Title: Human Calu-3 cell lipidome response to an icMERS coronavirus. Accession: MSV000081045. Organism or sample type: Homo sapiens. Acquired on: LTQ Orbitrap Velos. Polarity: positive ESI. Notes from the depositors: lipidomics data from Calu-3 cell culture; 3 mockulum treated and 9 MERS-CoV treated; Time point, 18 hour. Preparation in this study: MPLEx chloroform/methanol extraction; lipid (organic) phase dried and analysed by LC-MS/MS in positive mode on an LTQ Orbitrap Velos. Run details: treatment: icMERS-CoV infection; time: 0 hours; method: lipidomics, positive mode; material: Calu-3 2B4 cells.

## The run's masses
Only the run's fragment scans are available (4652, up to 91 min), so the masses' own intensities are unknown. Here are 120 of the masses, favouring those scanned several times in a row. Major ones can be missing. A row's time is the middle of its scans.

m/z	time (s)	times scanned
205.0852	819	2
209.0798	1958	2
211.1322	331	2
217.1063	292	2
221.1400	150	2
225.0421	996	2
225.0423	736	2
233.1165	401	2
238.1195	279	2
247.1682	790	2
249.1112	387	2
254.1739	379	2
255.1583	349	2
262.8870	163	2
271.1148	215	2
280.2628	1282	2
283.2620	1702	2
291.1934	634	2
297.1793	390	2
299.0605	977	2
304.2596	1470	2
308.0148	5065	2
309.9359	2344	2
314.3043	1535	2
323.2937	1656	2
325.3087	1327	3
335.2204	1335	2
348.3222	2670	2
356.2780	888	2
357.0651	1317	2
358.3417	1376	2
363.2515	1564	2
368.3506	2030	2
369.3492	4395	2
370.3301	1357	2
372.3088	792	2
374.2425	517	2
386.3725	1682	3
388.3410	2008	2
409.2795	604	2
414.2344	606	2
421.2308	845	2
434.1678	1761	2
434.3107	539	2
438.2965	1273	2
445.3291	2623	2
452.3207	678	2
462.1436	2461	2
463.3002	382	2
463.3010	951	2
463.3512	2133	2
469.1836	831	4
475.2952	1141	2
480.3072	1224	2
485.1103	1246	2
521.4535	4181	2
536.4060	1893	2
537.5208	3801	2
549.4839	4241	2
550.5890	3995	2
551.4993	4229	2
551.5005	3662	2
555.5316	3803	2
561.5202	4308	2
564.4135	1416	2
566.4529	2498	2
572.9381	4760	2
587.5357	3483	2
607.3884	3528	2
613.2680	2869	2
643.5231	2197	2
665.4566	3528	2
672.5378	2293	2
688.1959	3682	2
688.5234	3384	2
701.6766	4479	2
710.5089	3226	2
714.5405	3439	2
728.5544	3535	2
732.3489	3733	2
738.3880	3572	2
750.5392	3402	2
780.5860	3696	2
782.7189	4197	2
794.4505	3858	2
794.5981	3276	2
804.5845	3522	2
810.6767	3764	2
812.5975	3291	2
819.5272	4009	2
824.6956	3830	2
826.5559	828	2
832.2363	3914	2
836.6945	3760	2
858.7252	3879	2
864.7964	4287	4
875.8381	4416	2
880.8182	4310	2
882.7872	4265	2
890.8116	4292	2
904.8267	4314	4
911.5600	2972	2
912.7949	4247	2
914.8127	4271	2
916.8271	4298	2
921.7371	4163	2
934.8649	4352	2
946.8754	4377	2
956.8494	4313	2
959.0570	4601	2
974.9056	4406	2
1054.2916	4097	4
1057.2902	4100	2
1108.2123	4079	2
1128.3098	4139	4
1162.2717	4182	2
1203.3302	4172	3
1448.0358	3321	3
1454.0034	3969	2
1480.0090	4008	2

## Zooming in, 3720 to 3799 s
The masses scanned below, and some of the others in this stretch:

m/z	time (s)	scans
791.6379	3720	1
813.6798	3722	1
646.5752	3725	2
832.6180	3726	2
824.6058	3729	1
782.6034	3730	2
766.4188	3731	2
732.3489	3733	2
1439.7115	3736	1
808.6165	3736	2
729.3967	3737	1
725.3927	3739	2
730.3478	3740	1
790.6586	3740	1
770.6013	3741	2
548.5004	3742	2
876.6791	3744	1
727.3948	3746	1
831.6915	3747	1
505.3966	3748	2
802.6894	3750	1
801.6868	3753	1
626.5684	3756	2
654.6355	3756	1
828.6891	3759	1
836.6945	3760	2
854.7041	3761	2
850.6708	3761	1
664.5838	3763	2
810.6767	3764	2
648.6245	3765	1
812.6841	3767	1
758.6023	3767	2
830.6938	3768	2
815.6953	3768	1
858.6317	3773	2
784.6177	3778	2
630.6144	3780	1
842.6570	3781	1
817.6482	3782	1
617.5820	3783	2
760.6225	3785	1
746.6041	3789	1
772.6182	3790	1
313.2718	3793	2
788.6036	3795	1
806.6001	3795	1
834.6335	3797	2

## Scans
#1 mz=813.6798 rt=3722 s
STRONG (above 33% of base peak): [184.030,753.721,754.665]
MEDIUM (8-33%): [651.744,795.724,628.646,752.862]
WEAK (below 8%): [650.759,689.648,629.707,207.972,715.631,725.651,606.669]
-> Ion formula probably C47H94N2O6P+. A better scan would help confirm this.

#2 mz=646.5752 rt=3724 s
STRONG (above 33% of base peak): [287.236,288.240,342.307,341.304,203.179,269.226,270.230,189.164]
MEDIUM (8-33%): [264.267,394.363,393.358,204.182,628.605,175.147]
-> Ion formula probably C41H76NO4+. Confidence 0.71.
Annotated peaks:
  175.147 = C13H19+
  189.164 = C14H21+
  203.179 = C15H23+
  264.267 = C18H34N+
  269.226 = C20H29+
  287.236 = C20H31O+
  341.304 = C21H41O3+

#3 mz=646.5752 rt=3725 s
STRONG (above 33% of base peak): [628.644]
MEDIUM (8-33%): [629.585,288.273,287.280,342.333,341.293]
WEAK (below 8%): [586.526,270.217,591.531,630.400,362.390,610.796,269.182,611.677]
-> Ion formula probably C41H76NO4+. A better scan would help confirm this.

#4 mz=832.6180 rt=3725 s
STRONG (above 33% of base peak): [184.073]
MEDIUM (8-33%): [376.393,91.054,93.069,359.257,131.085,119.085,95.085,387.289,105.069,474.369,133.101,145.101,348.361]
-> Ion formula probably C49H87NO7P+. Confidence 0.59.
Annotated peaks:
  91.054 = C7H7+
  93.069 = C7H9+
  95.085 = C7H11+
  105.069 = C8H9+
  119.085 = C9H11+
  131.085 = C10H11+
  133.101 = C10H13+
  145.101 = C11H13+
  184.073 = C5H15NO4P+
  348.361 = C24H46N+
  359.257 = C23H35O3+
  376.393 = C26H50N+
  387.289 = C25H39O3+
  474.369 = C26H53NO4P+

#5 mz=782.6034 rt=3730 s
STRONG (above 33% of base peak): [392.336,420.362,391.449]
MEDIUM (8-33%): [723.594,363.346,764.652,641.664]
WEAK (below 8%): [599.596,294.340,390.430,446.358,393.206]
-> Ion formula probably C45H85NO7P+. A better scan would help confirm this.

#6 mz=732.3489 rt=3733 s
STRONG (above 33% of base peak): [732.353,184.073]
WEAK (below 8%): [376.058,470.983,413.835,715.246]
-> Ranked ion formulas (unconfirmed): C45H50NO8+, score 0.36.

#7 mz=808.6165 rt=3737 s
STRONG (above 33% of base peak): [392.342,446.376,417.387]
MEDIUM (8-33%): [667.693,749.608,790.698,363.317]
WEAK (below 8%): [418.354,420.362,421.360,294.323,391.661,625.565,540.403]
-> Ion formula probably C47H87NO7P+. Confidence 0.58.
Annotated peaks:
  420.362 = C30H46N+
  446.376 = C25H53NO3P+
  749.608 = C45H84NO5P+•

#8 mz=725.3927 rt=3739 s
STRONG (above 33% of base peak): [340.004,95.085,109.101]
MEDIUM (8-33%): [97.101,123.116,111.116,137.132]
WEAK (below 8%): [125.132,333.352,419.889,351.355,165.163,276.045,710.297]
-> By mass alone: 137.132 C10H17+, 125.132 C9H17+, 123.116 C9H15+, 111.116 C8H15+, 109.101 C8H13+, 97.101 C7H13+, 95.085 C7H11+.

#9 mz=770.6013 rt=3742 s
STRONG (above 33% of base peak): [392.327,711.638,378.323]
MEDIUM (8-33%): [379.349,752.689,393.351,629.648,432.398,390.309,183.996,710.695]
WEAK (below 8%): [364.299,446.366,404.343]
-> A weak lead: PC O-36:3, C44H85NO7P, [M]+. Confidence 0.58.
Annotated peaks:
  364.299 = C26H38N+
  392.327 = C21H47NO3P+

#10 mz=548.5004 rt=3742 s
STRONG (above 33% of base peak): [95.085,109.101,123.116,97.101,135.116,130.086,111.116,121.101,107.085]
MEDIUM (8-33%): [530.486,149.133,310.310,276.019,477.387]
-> Ion formula C35H66NO3+; adduct and structure open. Confidence 0.94. Likely class: Fatty Acyls. A better scan would help confirm this.
Annotated peaks:
  95.085 = C7H11+
  97.101 = C7H13+
  107.085 = C8H11+
  109.101 = C8H13+
  111.116 = C8H15+
  121.101 = C9H13+
  123.116 = C9H15+
  149.133 = C11H17+
  310.310 = C20H40NO+

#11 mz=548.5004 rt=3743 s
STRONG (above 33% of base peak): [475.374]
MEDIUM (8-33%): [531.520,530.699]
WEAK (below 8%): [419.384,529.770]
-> Ion formula probably C35H66NO3+. A better scan would help confirm this. Much of the strong signal is not assigned to this ion.

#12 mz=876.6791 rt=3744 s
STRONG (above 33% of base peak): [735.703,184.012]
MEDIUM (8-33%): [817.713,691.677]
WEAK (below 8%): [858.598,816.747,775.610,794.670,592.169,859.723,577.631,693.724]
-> Ion formula probably C52H95NO7P+. A better scan would help confirm this. Confidence 0.81.
Annotated peaks:
  691.677 = C49H87O+
  735.703 = C51H91O2+

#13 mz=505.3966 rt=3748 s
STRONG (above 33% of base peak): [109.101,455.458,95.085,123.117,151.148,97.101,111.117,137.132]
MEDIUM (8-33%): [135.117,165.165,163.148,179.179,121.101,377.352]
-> Ion formula probably C30H53N2O4+. A better scan would help confirm this. Confidence 0.78.
Annotated peaks:
  95.085 = C7H11+
  97.101 = C7H13+
  109.101 = C8H13+
  111.117 = C8H15+
  121.101 = C9H13+
  123.117 = C9H15+
  135.117 = C10H15+
  137.132 = C10H17+
  151.148 = C11H19+
  163.148 = C12H19+
  179.179 = C13H23+
  377.352 = C24H45N2O+

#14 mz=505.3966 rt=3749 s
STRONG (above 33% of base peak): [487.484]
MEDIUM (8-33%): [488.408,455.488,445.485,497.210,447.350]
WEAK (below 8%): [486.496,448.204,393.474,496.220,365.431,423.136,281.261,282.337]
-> Ion formula probably C30H53N2O4+. A better scan would help confirm this.

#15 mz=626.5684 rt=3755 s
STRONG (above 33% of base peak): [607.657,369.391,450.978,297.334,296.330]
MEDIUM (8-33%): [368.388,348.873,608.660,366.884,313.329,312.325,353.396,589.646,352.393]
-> Ion formula probably C38H76NO5+. A better scan would help confirm this.

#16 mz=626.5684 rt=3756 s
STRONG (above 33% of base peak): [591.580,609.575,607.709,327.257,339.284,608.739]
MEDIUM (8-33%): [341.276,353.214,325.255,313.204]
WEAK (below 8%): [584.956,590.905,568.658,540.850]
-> Ion formula probably C38H76NO5+.

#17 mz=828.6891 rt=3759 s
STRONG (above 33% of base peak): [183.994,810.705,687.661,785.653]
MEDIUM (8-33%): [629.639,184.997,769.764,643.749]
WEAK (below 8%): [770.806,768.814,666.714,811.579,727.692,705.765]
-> Ion formula probably C48H94NO9+. A better scan would help confirm this.

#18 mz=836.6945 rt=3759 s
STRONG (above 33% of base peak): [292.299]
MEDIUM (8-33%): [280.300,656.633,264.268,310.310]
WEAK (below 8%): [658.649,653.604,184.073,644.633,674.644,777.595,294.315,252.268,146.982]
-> A weak lead: HexCer 44:3;O2, C50H93NO8, [M+H]+. Confidence 0.65.
Annotated peaks:
  264.268 = C18H34N+
  280.300 = C19H38N+
  292.299 = C20H38N+
  310.310 = C20H40NO+
  653.604 = C41H81O5+
  656.633 = C44H82NO2+
  658.649 = C44H84NO2+

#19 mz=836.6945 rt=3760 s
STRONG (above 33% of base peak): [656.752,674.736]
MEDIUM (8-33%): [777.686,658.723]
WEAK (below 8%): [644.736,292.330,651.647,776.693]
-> Ion formula C50H94NO8+; adduct and structure open. A better scan would help confirm this. Much of the strong signal is not assigned to this ion.

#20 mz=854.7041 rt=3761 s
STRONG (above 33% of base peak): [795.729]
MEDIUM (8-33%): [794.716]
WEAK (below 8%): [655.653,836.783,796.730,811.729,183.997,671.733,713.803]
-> Ion formula probably C50H96NO9+. Another ion of the same compound would help confirm this.

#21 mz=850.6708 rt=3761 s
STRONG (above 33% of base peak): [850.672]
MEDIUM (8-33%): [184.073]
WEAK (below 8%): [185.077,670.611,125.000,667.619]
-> Ion C50H93NO7P+, likely [M+H]+ of C50H92NO7P; structure open. Confidence 0.79.
Annotated peaks:
  184.073 = C5H15NO4P+
  850.672 = precursor

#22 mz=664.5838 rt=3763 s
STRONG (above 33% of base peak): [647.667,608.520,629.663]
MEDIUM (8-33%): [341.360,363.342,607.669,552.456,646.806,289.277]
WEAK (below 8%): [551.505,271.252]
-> Likely inorganic or metal-containing ion. Confidence 0.80.

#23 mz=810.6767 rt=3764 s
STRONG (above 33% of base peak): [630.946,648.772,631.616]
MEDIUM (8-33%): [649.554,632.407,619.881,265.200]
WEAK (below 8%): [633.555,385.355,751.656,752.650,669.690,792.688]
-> Ion formula probably C48H92NO8+. Much of the strong signal is not assigned to this ion.

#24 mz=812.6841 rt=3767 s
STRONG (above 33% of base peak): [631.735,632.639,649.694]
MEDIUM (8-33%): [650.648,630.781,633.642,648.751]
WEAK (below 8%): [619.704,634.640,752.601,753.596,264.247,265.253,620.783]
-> Ion formula probably C48H95NO6P+. Another ion of the same compound would help confirm this.

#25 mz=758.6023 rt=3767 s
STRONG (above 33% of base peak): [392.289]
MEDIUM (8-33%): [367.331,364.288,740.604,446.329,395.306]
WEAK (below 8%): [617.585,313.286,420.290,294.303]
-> Ion formula probably C43H85NO7P+. Confidence 0.71.
Annotated peaks:
  392.289 = C24H40O4+•

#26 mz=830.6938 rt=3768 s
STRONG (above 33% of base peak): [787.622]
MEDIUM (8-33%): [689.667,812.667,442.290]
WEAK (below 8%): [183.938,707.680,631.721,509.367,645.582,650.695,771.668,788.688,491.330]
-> Ion formula C48H97NO7P+; adduct and structure open. A better scan would help confirm this. Much of the strong signal is not assigned to this ion.

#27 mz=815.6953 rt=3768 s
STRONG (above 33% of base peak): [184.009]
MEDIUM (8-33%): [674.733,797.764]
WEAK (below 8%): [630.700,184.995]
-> Ion formula probably C47H96N2O6P+. Much of the strong signal is not assigned to this ion.

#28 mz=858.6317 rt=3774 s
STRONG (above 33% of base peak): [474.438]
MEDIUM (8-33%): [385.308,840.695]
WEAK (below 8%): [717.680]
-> Ion formula C51H89NO7P+; adduct and structure open. A better scan would help confirm this.

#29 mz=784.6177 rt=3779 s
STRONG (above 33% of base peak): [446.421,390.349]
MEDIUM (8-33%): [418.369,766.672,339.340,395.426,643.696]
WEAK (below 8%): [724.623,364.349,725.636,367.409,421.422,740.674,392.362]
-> Lipid PE O-40:3 (C45H86NO7P, [M+H]+); chains and positions are not fixed. A better scan would help confirm this. Confidence 0.92.
Annotated peaks:
  395.426 = C27H55O+
  418.369 = C27H48NO2+
  446.421 = C26H56NO4+

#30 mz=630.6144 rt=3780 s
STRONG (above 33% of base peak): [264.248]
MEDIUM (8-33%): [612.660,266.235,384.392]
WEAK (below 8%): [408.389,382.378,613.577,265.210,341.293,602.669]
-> Ion formula C42H80NO2+; adduct and structure open. A better scan would help confirm this. Much of the strong signal is not assigned to this ion.

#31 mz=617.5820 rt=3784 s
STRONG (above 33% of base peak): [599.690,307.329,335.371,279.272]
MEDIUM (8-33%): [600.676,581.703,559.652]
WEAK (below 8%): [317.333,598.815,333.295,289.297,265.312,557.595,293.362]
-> Ion formula probably C41H77O3+. A better scan would help confirm this. Much of the strong signal is not assigned to this ion.

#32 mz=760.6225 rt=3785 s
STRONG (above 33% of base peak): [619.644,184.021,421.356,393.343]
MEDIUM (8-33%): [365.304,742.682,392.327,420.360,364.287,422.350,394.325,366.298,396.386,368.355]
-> Ion formula probably C43H87NO7P+. A better scan would help confirm this.

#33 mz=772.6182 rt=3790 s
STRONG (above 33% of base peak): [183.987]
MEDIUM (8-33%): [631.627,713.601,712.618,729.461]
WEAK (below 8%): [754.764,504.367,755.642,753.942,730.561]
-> Ion formula probably C44H87NO7P+. A better scan would help confirm this.

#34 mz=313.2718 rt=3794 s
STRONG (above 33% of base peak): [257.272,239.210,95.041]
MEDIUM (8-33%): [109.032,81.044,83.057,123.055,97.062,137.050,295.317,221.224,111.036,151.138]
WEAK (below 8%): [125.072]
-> Ion formula probably C19H37O3+. A better scan would help confirm this. Much of the strong signal is not assigned to this ion.

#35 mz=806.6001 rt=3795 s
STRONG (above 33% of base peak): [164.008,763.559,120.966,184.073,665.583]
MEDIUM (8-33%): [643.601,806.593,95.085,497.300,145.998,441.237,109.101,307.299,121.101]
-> Ion formula probably C45H86NNaO7P+. Confidence 0.65. Likely class: Glycerophospholipids.
Annotated peaks:
  95.085 = C7H11+
  109.101 = C8H13+
  121.101 = C9H13+
  145.998 = C2H6NNaO3P+
  164.008 = C2H8NNaO4P+
  307.299 = C21H39O+
  665.583 = C43H78NaO3+
  763.559 = C43H81NaO7P+ loss of C2H5N
  806.593 = precursor

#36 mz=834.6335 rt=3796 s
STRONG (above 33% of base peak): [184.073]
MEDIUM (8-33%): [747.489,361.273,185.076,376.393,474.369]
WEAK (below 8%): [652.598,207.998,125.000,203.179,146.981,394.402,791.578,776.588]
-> Ion formula probably C49H89NO7P+. Confidence 0.59.
Annotated peaks:
  184.073 = C5H15NO4P+
  361.273 = C23H37O3+
  376.393 = C26H50N+
  474.369 = C26H53NO4P+

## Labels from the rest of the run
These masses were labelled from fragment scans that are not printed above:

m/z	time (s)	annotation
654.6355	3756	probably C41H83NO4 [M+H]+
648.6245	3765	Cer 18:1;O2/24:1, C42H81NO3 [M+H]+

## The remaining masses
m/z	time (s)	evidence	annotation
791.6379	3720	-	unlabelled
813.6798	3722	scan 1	tentatively C47H94N2O6P+
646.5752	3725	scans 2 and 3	tentatively C41H76NO4+
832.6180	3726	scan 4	tentatively C49H87NO7P+
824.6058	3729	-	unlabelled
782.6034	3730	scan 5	tentatively C45H85NO7P+
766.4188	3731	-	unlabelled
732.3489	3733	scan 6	unlabelled
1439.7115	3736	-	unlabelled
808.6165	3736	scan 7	tentatively C47H87NO7P+
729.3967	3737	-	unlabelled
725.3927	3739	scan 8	unlabelled
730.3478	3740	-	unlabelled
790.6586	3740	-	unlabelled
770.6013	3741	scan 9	tentatively PC O-36:3, C44H85NO7P [M]+
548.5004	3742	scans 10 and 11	probably C35H66NO3+
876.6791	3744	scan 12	tentatively C52H95NO7P+
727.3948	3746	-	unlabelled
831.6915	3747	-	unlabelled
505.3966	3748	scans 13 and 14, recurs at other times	tentatively C30H53N2O4+ (perhaps background, or a peak's tail)
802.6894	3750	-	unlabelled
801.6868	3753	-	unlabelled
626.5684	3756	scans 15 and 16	tentatively C38H76NO5+
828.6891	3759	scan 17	tentatively C48H94NO9+
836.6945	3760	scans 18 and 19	tentatively HexCer 44:3;O2, C50H93NO8 [M+H]+
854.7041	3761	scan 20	tentatively C50H96NO9+
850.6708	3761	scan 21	probably C50H92NO7P [M+H]+
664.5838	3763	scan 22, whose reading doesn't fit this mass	unlabelled
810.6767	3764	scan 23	tentatively C48H92NO8+ (the spectrum may be mixed)
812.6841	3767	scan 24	tentatively C48H95NO6P+
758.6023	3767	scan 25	tentatively C43H85NO7P+
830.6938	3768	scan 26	probably C48H97NO7P+ (the spectrum may be mixed)
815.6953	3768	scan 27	tentatively C47H96N2O6P+ (the spectrum may be mixed)
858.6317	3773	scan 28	probably C51H89NO7P+
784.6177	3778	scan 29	likely PE O-40:3, C45H86NO7P [M+H]+
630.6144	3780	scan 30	probably C42H80NO2+ (the spectrum may be mixed)
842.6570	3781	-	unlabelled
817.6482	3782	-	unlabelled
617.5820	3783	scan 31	tentatively C41H77O3+ (the spectrum may be mixed)
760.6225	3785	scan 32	tentatively C43H87NO7P+
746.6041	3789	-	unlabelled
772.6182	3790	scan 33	tentatively C44H87NO7P+
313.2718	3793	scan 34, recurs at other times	tentatively C19H37O3+ (the spectrum may be mixed) (perhaps background, or a peak's tail)
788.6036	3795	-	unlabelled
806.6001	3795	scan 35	tentatively C45H86NNaO7P+
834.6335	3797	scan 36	tentatively C49H89NO7P+